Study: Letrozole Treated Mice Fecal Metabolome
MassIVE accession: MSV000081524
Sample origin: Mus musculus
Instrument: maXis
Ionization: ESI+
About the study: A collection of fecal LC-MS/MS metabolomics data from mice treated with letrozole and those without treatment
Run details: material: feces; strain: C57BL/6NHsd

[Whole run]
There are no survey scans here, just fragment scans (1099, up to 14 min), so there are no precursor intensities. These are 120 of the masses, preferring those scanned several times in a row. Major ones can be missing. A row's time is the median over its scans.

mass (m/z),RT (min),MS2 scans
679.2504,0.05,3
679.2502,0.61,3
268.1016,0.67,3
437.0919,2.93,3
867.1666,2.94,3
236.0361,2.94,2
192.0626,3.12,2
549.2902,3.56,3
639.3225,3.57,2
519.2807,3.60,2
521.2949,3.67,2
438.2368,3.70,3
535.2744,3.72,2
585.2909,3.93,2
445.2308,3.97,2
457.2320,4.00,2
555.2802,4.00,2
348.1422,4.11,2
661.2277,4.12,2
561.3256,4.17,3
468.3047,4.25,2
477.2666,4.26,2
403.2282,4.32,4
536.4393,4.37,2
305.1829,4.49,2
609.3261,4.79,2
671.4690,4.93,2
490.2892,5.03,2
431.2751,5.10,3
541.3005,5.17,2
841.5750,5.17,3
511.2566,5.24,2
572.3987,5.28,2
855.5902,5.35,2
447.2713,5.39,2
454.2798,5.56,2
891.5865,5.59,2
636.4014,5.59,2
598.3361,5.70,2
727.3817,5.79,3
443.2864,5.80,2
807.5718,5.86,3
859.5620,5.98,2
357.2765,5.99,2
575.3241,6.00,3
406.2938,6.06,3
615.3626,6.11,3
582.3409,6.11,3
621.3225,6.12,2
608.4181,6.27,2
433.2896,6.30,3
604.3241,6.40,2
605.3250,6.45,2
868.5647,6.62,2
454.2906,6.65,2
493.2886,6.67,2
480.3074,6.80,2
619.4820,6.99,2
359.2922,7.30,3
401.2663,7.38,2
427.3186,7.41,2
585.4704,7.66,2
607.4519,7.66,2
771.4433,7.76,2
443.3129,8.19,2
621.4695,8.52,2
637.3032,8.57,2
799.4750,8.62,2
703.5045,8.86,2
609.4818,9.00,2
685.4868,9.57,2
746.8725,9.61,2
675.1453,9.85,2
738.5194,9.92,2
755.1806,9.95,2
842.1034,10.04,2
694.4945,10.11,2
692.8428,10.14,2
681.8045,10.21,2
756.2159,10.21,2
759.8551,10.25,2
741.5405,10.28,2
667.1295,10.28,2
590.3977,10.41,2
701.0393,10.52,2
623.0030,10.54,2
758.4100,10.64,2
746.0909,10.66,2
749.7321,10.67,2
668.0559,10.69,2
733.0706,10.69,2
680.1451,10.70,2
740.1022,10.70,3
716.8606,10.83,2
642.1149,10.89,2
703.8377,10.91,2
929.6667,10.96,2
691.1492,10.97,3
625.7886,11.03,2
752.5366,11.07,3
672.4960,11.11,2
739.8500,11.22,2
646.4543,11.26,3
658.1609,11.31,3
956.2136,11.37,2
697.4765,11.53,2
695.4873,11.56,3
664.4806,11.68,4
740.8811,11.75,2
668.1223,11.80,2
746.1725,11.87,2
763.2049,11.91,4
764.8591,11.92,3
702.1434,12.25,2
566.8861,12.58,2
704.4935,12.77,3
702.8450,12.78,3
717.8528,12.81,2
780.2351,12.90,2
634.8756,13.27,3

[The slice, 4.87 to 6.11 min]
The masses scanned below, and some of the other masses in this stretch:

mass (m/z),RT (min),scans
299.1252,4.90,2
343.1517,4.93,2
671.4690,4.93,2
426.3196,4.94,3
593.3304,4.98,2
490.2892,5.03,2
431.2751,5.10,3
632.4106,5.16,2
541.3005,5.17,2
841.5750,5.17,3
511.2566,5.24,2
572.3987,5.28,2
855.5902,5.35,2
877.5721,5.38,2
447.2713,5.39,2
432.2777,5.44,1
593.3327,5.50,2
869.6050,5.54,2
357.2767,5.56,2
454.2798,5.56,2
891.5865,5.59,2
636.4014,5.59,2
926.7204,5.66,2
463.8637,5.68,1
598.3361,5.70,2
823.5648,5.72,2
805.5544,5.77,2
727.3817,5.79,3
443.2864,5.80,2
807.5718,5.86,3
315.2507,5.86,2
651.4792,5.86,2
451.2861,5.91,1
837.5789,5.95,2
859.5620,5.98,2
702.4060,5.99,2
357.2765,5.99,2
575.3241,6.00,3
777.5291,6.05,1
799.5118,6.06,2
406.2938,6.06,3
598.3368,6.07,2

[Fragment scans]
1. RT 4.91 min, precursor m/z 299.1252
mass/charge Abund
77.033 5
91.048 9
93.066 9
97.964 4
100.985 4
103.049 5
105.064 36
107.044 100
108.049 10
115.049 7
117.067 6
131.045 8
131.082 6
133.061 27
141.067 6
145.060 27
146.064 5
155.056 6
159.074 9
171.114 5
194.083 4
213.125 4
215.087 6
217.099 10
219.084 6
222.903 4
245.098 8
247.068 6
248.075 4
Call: Composition C18H19O4+; not identified further. This scan alone may not settle the call. Much of the strong signal is not assigned to this ion.

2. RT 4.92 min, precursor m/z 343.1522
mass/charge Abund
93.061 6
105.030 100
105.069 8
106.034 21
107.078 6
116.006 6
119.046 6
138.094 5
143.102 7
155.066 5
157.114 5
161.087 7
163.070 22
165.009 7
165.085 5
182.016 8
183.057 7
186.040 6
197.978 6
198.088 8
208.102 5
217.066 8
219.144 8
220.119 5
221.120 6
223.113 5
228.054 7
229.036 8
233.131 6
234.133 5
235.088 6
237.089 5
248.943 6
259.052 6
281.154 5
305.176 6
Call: Composition C20H23O5+; not identified further. This scan alone may not settle the call. Much of the strong signal is not assigned to this ion.

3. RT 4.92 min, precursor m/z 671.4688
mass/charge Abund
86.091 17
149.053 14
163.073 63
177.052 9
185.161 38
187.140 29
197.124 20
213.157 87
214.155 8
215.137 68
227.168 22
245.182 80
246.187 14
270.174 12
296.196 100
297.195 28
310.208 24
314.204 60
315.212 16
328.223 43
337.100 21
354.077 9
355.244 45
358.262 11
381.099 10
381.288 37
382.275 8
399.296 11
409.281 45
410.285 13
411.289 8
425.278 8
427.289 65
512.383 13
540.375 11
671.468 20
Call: Ion formula probably C33H63N6O8+.
Annotated peaks:
- 149.053: C4H9N2O4+
- 177.052: C10H9O3+
- 197.124: C8H15N5O+•
- 213.157: C11H21N2O2+
- 215.137: C10H19N2O3+
- 245.182: C12H25N2O3+
- 270.174: C8H24N5O5+
- 296.196: C20H26NO+
- 310.208: C16H28N3O3+
- 314.204: C15H28N3O4+
- 328.223: C21H30NO2+
- 358.262: C27H34+•
- 425.278: C19H41N2O8+
- 427.289: C21H39N4O5+
- 512.383: C24H54N3O8+
- 540.375: C32H50N3O4+
- 671.468: C33H63N6O8+ precursor

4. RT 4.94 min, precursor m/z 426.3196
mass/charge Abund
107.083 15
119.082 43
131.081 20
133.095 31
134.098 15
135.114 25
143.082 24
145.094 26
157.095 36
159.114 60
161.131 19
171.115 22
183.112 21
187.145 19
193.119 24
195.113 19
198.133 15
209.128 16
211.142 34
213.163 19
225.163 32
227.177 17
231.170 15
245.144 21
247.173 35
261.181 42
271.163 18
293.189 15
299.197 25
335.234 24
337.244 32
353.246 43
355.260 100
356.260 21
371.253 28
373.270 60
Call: [M+NH4]+ of C24H40O5; probably cholic acid, CC(CCC(=O)O)C1CCC2C3C(O)CC4CC(O)CCC4(C)C3CC(O)C12C or a near isomer. Much of the strong signal is not assigned to this ion.

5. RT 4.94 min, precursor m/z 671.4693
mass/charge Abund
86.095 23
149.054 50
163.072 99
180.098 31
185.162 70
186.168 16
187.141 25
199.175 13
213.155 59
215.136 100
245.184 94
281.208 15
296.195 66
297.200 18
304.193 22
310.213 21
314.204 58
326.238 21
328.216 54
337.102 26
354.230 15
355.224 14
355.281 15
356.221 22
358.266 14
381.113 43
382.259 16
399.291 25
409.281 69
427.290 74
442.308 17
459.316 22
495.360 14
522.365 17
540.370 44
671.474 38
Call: By mass alone: 86.095 C5H12N+. Possible markers: 86.095 (leucine or isoleucine immonium).

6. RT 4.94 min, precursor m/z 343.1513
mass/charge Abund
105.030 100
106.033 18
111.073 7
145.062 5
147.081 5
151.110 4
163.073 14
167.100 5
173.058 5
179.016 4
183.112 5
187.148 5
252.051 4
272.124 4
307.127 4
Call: Ion formula probably C20H23O5+. This scan alone may not settle the call. Much of the strong signal is not assigned to this ion.

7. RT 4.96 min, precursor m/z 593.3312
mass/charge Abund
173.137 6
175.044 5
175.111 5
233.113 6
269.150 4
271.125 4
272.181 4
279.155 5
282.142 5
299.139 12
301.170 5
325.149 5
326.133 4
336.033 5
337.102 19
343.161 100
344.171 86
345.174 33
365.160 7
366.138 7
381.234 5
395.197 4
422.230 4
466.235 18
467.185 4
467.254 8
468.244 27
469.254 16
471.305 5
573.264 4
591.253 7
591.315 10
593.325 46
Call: Likely formula C33H44N4O6 ([M+H]+, ion C33H45N4O6+).
Ranked candidates for C33H44N4O6 [M+H]+:
- Urobilinogen, CCC1=C(C)C(Cc2[nH]c(Cc3[nH]c(CC4NC(=O)C(C)=C4CC)c(C)c3CCC(=O)O)c(CCC(=O)O)c2C)NC1=O, p=47%
- CCC=C(C)C(Cc1[nH]c(C=C2N=C(CC3NC(=O)C(C)=C3CC)C(C)=C2CCC(=O)O)c(CCC(=O)O)c1C)NC=O, p=5%
- CCC1=C(C)C(CC2=C(C)C(CCC(=O)O)C(=Cc3[nH]c(C=C4N=C(O)C(C)C4CC)c(C)c3CCC(=O)O)N2)NC1=O, p=3%
- something else, p=45%
Annotated peaks:
- 173.137: C7H17N4O+
- 175.044: C4H7N4O4+
- 175.111: C12H15O+
- 269.150: C18H21O2+
- 271.125: C12H19N2O5+
- 282.142: C13H20N3O4+
- 299.139: C22H19O+
- 343.161: C19H23N2O4+
- 344.171: C22H22N3O+
- 381.234: C20H33N2O5+
- 422.230: C26H32NO4+
- 466.235: C31H32NO3+
- 467.185: C24H27N4O6+
- 468.244: C26H34N3O5+
- 469.254: C28H37O6+
- 593.325: C33H45N4O6+ precursor

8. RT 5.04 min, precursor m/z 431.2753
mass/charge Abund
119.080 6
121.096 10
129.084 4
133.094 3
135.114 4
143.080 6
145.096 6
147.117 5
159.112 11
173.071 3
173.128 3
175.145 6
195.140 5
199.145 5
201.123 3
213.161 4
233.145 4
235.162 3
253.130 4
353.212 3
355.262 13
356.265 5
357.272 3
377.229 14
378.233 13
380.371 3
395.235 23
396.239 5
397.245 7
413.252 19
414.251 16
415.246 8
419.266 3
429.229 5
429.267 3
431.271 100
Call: Ion formula probably C24H40NaO5+. This scan alone may not settle the call.

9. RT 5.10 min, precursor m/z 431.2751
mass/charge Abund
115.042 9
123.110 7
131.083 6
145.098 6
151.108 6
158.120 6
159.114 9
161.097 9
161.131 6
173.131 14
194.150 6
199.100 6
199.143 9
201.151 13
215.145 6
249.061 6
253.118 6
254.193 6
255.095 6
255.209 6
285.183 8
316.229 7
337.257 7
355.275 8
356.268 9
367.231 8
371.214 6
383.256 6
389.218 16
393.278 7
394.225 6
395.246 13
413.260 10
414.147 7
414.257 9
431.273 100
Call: Ion formula probably C24H40NaO5+. This scan alone may not settle the call.

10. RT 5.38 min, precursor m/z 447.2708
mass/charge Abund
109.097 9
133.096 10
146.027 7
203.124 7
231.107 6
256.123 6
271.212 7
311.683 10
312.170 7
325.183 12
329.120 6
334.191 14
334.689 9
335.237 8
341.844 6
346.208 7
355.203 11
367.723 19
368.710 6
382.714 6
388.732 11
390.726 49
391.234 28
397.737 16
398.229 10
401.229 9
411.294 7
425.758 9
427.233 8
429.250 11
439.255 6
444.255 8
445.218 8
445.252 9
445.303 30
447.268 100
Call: Ion formula probably C24H40NaO6+. This spectrum alone may not be enough to confirm it. Much of the strong signal is not assigned to this ion.

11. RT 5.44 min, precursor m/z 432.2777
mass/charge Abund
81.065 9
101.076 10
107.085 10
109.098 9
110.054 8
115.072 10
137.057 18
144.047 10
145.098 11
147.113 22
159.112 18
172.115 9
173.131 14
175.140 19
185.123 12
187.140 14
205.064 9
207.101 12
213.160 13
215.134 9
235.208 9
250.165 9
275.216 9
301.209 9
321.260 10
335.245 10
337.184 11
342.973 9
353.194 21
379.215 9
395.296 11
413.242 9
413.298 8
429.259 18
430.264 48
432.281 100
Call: By mass alone: 173.131 C13H17+, 107.085 C8H11+.

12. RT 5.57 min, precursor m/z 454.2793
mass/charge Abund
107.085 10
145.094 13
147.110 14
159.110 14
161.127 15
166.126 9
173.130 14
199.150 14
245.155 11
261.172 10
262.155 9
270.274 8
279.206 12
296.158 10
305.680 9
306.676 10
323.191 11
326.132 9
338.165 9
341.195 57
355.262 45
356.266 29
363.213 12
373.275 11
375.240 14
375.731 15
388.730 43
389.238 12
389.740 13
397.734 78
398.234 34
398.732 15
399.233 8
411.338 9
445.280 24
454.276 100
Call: Losses from the precursor: C3H9NO2 to 363.213. By mass alone: 147.110 C6H15N2O2+, 107.085 C8H11+.

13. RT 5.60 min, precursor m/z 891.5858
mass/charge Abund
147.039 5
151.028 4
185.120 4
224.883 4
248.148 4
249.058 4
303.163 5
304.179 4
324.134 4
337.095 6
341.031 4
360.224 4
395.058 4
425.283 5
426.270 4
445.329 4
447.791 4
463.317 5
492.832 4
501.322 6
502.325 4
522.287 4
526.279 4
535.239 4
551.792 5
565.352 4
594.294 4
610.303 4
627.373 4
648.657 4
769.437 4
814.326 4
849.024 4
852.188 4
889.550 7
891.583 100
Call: Likely formula C43H80N8O10 ([M+Na]+, ion C43H80N8NaO10+). This ion alone may not settle the call.
Annotated peaks:
- 248.148: C12H18N5O+
- 891.583: C43H80N8NaO10+ precursor

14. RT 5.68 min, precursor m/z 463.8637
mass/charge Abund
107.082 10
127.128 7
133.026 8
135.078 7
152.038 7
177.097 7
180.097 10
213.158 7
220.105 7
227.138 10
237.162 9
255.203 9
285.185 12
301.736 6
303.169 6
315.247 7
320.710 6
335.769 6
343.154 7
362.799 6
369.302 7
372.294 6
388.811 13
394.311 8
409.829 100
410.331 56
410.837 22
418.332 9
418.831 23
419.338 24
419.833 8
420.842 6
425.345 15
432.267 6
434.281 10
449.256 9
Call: Losses from the precursor: 3 H2O to 409.829.

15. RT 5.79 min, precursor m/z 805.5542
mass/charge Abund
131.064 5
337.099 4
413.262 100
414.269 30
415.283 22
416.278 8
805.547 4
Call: Ion formula probably C48H78NaO8+. This ion alone may not settle the call.
Annotated peaks:
- 414.269: C24H39NaO4+•
- 415.283: C26H39O4+
- 805.547: C48H78NaO8+ precursor

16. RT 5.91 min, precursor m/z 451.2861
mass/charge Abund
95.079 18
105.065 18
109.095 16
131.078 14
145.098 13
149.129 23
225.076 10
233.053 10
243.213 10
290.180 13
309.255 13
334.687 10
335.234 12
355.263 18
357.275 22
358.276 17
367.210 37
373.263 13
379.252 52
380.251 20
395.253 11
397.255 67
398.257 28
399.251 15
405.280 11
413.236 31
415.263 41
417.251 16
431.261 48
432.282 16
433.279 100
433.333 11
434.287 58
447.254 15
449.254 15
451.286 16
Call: Losses from the precursor: 2 H2O to 415.263, CH2O2 to 405.280.

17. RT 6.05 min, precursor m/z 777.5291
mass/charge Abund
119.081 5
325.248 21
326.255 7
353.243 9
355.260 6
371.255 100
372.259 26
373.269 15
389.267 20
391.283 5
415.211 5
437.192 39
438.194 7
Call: Composition C48H73O8+; not identified further.
Annotated peaks:
- 325.248: C23H33O+
- 353.243: C24H33O2+
- 355.260: C24H35O2+
- 371.255: C24H35O3+
- 373.269: C24H37O3+
- 389.267: C24H37O4+
- 437.192: C26H29O6+

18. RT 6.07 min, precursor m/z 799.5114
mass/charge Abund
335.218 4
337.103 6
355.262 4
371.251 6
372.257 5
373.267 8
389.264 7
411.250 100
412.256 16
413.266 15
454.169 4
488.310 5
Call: Composition C48H72NaO8+; not identified further.
Annotated peaks:
- 337.103: C20H17O5+
- 355.262: C24H35O2+
- 371.251: C22H36NaO3+
- 411.250: C26H35O4+
- 413.266: C26H37O4+

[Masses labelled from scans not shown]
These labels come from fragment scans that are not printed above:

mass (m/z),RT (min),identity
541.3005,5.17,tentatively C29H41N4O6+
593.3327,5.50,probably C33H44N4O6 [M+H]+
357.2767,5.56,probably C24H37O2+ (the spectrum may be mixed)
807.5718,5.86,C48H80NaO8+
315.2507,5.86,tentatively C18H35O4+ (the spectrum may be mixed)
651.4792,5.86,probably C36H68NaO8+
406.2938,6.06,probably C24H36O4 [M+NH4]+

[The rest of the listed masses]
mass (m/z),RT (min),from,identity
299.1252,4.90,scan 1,probably C18H19O4+ (the spectrum may be mixed)
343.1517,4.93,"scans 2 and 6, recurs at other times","probably C20H23O5+ (the spectrum may be mixed) (perhaps background, or a peak's tail)"
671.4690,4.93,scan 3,tentatively C33H63N6O8+
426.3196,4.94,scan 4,"likely cholic acid or an isomer, C24H40O5 [M+NH4]+ (the spectrum may be mixed)"
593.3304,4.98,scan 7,probably C33H44N4O6 [M+H]+
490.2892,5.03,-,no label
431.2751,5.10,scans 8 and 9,tentatively C24H40NaO5+
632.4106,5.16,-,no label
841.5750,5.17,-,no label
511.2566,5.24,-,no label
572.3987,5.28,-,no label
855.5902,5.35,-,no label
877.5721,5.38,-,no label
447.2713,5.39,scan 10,tentatively C24H40NaO6+ (the spectrum may be mixed)
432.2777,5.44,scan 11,no label
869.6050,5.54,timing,probably [M+H]+ of the molecule that gives 891.5865 (C43H80N8O10)
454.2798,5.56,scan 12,no label
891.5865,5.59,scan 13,probably C43H80N8O10 [M+Na]+
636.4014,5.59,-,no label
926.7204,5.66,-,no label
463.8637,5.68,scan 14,no label
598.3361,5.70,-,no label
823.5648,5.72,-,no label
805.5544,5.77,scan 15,tentatively C48H78NaO8+
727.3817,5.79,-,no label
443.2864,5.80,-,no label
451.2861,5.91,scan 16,no label
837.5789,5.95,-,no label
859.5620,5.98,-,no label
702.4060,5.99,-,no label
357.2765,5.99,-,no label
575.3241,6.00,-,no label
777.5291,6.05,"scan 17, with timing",probably [2M+H]+ of the molecule that gives 406.2938 (C24H36O4)
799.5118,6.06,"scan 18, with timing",probably [2M+Na]+ of the molecule that gives 406.2938 (C24H36O4)
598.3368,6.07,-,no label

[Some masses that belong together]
- At 5.59 min, 2 masses probably come from one molecule, C43H80N8O10: 891.5865 [M+Na]+ and 869.6050 [M+H]+.
- At 6.06 min, 3 masses probably come from one molecule, C24H36O4: 406.2938 [M+NH4]+, 777.5291 [2M+H]+ and 799.5118 [2M+Na]+.